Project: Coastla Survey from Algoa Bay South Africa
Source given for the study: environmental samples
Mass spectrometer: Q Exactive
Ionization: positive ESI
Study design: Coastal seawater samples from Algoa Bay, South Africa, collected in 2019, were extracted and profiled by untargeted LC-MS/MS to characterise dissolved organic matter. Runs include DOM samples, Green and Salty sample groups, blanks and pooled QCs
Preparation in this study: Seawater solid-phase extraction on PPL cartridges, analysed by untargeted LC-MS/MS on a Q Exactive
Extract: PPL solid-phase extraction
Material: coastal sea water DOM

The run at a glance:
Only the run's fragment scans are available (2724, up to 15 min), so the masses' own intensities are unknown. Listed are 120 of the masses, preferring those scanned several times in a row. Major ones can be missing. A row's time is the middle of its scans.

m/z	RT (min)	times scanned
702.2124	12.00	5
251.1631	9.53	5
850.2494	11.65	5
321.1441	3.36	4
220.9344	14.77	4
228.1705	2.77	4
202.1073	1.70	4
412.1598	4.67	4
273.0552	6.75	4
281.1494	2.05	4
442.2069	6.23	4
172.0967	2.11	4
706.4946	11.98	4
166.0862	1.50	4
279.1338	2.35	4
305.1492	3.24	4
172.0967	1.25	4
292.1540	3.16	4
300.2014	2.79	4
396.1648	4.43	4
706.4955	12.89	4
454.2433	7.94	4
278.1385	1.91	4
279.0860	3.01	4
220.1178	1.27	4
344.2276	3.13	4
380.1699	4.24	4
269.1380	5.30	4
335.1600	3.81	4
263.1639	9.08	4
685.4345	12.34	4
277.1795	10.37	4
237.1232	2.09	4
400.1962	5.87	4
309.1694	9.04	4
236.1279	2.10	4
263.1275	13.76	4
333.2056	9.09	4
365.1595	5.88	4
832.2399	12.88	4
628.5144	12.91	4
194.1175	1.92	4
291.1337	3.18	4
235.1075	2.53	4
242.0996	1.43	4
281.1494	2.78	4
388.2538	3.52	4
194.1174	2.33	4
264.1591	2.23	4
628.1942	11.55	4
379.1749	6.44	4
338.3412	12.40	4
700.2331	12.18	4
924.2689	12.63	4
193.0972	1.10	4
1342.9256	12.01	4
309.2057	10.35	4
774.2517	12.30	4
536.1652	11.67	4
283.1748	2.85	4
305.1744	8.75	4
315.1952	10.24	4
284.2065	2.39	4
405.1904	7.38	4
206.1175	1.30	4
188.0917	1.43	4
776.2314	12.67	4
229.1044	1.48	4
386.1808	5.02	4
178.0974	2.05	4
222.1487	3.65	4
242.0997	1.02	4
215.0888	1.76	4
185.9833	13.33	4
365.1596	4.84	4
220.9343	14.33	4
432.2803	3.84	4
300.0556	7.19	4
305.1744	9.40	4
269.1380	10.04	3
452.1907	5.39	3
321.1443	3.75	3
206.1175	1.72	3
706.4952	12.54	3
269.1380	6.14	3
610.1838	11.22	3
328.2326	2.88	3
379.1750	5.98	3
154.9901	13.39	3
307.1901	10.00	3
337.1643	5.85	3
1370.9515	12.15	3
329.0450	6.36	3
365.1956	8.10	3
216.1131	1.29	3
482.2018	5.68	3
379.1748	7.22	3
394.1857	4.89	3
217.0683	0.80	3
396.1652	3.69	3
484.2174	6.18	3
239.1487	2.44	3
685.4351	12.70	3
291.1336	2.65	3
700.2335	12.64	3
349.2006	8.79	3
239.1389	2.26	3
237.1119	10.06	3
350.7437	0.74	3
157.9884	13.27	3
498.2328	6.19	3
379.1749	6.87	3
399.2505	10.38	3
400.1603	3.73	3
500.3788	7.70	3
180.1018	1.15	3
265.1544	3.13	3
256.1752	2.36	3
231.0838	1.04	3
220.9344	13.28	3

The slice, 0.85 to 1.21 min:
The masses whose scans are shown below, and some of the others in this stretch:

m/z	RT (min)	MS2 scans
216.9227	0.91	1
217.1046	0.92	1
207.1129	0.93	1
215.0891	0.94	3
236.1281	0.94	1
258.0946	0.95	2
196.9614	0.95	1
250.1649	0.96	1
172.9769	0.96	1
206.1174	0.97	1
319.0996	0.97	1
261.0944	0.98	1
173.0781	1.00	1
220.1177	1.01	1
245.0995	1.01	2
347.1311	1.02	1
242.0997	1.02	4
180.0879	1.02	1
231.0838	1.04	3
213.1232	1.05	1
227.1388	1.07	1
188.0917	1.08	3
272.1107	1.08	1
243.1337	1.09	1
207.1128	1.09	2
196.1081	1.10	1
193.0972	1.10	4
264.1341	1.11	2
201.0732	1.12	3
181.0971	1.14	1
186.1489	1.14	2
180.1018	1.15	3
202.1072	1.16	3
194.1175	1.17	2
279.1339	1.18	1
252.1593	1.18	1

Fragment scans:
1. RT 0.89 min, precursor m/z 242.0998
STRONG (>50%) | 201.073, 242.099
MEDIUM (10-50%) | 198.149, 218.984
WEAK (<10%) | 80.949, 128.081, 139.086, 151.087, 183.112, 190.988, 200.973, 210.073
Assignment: Tentative composition C9H17NNaO5+. This scan alone may not settle the call.

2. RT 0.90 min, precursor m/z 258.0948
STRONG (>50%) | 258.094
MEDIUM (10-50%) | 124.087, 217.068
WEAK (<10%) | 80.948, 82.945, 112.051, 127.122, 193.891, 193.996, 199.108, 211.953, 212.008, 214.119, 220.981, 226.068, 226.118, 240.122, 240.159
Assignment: Mass differences fit CH4O to 226.068. The ion is C9H17NNaO6+. This ion alone may not settle the call.

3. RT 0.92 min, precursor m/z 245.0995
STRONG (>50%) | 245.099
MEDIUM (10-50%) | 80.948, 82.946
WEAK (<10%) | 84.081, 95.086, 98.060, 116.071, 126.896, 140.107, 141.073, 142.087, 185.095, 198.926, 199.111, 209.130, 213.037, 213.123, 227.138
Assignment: Low-mass fragments fit 140.107 C8H14NO+, 116.071 C5H10NO2+, 98.060 C5H8NO+, 95.086 C7H11+.

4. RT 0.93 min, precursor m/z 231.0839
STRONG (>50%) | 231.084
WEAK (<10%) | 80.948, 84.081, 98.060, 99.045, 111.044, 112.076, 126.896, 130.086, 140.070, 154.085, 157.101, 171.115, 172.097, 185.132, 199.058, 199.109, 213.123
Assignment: Mass differences fit CH4O to 199.058. Low-mass fragments fit 140.070 C7H10NO2+, 112.076 C6H10NO+, 98.060 C5H8NO+.

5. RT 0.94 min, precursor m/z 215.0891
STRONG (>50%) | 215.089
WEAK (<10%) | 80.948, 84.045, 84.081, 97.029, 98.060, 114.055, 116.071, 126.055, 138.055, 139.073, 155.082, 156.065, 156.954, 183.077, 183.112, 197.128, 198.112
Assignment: Low-mass fragments fit 156.065 C7H10NO3+, 155.082 C7H11N2O2+, 138.055 C7H8NO2+, 98.060 C5H8NO+.

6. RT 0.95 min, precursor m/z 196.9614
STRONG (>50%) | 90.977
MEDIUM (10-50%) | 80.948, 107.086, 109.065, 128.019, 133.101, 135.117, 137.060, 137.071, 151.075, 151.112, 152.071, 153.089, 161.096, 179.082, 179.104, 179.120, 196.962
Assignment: Reads as inorganic or metal-containing ion. This scan alone may not settle the call.

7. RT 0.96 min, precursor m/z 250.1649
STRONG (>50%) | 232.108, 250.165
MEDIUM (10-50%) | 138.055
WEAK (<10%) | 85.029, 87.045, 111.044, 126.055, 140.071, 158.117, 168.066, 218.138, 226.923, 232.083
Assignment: Low-mass fragments fit 87.045 C4H7O2+.

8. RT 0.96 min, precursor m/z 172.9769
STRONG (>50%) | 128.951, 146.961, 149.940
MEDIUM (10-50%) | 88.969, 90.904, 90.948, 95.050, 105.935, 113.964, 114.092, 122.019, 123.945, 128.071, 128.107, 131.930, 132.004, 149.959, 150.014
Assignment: Reads as inorganic or metal-containing ion.

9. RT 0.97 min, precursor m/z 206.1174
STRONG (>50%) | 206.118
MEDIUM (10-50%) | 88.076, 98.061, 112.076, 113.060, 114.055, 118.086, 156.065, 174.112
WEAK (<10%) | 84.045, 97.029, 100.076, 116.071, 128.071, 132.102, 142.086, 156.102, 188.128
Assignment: Mass differences fit C6H6 to 128.071. Tentative composition C12H16NO2+.

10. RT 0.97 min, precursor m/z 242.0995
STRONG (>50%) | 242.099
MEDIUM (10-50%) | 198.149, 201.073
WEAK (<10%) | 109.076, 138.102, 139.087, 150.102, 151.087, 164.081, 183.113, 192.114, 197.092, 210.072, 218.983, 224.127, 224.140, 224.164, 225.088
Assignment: Tentative composition C9H17NNaO5+. This ion alone may not settle the call.

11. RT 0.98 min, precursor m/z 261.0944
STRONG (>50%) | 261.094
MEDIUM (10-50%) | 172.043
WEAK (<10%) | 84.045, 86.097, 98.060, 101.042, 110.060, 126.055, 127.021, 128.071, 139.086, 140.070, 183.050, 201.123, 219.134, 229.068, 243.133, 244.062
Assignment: Mass differences fit CH4O to 229.068. Low-mass fragments fit 140.070 C7H10NO2+, 139.086 C7H11N2O+, 126.055 C6H8NO2+, 110.060 C6H8NO+, 98.060 C5H8NO+.

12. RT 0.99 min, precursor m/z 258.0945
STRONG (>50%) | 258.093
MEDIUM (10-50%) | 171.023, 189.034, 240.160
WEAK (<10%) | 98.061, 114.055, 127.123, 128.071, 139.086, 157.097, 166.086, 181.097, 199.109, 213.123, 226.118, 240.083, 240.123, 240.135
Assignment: The ion is C9H17NNaO6+. This ion alone may not settle the call.

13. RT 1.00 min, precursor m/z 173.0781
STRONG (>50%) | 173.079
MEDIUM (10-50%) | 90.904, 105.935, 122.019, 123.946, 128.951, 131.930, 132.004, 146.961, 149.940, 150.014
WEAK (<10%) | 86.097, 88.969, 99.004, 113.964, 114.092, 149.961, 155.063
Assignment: Not annotated.

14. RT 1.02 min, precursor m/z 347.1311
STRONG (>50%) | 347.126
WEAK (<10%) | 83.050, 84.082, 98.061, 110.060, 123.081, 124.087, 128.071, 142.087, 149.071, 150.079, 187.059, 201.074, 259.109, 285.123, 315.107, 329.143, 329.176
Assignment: Mass differences fit C6H10O4 to 201.074. Low-mass fragments fit 142.087 C7H12NO2+, 124.087 C6H10N3+, 110.060 C6H8NO+, 98.061 C5H8NO+.

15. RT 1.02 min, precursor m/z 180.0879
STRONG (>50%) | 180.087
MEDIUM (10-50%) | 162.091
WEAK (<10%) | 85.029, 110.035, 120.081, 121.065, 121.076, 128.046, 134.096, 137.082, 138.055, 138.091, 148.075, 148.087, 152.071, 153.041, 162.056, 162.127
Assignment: Mass differences fit HNCO to 137.082. Tentative composition C7H10N5O+. This scan alone may not settle the call.

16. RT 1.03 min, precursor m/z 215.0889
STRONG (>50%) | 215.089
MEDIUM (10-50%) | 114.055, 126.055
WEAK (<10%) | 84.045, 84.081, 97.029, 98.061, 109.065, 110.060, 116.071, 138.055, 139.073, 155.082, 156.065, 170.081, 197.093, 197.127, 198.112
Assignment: Low-mass fragments fit 170.081 C8H12NO3+, 156.065 C7H10NO3+, 155.082 C7H11N2O2+, 138.055 C7H8NO2+, 110.060 C6H8NO+.

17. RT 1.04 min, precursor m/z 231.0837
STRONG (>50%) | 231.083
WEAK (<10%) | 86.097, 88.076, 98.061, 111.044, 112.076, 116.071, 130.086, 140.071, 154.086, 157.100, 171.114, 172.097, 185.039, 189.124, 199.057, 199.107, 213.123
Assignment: Mass differences fit CH4O to 199.057. Low-mass fragments fit 154.086 C8H12NO2+, 140.071 C7H10NO2+, 112.076 C6H10NO+, 98.061 C5H8NO+, 88.076 C4H10NO+.

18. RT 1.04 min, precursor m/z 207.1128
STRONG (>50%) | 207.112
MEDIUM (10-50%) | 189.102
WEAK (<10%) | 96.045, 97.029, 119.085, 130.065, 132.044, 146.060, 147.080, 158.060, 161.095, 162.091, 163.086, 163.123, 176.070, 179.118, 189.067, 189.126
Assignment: The ion is C11H15N2O2+.

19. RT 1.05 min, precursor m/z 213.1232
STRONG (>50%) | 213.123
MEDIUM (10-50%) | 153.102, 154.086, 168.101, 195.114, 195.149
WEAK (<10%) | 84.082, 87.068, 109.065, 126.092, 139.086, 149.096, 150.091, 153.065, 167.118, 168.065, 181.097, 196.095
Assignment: Mass differences fit H2O to 195.114, CH4O to 181.097, CH3NO to 168.101, C2H4O2 to 153.102. The ion is C10H17N2O3+.

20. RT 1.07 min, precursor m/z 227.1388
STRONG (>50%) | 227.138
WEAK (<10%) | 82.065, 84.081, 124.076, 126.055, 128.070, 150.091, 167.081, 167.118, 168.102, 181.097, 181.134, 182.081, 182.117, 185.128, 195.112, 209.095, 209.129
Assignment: Mass differences fit H2O to 209.129, CH4O to 195.112, C2H2O to 185.128, C2H4O2 to 167.118. Peaks explained: 209.129 C11H17N2O2+, 185.128 C9H17N2O2+, 181.097 C9H13N2O2+, 167.118 C9H15N2O+, 167.081 C8H11N2O2+, 124.076 C7H10NO+. Likely formula C11H18N2O3 ([M+H]+, ion C11H19N2O3+).

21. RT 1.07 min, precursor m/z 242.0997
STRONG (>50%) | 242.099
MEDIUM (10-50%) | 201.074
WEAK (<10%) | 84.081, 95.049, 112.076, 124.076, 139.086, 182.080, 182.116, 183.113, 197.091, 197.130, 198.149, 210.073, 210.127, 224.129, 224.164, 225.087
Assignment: Mass differences fit CH4O to 210.073. Tentative composition C9H17NNaO5+. This ion alone may not settle the call.

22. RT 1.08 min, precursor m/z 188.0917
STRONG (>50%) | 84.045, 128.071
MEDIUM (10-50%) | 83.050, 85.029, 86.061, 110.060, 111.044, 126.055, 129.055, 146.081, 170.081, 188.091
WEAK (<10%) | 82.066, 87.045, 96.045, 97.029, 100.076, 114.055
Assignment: The ion is C8H14NO4+. May be an in-source fragment.

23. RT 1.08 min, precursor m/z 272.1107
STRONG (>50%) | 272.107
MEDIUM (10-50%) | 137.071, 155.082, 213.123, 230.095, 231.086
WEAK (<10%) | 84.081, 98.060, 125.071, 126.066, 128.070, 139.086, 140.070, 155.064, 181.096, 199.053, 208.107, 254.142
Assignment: Mass differences fit C5H8O4 to 140.070. Low-mass fragments fit 155.082 C7H11N2O2+, 137.071 C7H9N2O+, 125.071 C6H9N2O+, 98.060 C5H8NO+, 84.081 C5H10N+.

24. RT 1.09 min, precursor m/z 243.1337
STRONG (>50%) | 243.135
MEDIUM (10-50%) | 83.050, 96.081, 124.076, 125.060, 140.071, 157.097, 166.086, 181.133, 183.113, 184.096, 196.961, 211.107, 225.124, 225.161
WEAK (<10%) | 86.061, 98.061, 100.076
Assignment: Assigned ions: 225.124 C11H17N2O3+, 183.113 C9H15N2O2+, 125.060 C7H9O2+. The ion is C11H19N2O4+.

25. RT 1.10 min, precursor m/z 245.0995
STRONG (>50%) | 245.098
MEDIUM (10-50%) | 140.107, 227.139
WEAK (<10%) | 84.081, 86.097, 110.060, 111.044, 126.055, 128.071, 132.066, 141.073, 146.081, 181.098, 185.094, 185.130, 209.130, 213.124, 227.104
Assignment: Low-mass fragments fit 140.107 C8H14NO+, 128.071 C6H10NO2+, 126.055 C6H8NO2+, 110.060 C6H8NO+, 84.081 C5H10N+.

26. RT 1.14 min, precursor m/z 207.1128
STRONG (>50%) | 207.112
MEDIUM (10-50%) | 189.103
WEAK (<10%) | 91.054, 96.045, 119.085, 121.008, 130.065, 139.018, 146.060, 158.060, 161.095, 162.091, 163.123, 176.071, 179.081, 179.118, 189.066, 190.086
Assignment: The ion is C11H15N2O2+.

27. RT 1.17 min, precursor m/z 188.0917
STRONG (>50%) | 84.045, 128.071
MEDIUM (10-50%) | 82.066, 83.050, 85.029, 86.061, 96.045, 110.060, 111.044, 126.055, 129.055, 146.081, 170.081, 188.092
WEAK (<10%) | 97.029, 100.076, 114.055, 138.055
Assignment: Fragments: 128.071 C6H10NO2+, 126.055 C6H8NO2+, 111.044 C6H7O2+, 84.045 C4H6NO+. The ion is C8H14NO4+. May be an in-source fragment.

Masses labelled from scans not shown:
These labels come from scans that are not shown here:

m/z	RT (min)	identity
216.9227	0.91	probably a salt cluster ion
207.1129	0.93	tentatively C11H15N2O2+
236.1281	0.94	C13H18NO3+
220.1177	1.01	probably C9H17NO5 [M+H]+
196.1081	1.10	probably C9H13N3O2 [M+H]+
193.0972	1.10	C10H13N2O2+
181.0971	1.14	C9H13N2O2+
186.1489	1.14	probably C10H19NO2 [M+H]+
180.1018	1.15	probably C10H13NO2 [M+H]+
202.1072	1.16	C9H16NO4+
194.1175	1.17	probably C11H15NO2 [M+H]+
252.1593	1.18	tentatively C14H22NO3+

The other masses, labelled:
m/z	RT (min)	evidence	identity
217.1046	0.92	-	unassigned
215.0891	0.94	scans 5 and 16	unassigned
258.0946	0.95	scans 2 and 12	probably C9H17NNaO6+
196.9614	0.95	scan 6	probably an inorganic or metal-containing ion
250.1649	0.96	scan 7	unassigned
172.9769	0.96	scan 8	probably an inorganic or metal-containing ion
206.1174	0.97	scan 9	tentatively C12H16NO2+
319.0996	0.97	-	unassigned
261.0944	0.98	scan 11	unassigned
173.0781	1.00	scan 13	unassigned
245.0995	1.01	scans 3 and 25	unassigned
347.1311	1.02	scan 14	unassigned
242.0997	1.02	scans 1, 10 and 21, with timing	probably [M+Na]+ of the molecule that gives 220.1177 (C9H17NO5)
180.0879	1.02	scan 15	tentatively C7H10N5O+
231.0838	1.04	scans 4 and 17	unassigned
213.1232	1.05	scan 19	C10H17N2O3+
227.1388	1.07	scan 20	probably C11H18N2O3 [M+H]+
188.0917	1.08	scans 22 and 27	C8H14NO4+
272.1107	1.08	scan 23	unassigned
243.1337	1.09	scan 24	C11H19N2O4+
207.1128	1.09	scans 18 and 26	C11H15N2O2+
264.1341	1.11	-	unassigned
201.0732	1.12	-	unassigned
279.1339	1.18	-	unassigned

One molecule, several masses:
- At 1.01 min, 2 masses probably come from one molecule, C9H17NO5: 220.1177 [M+H]+ and 242.0997 [M+Na]+.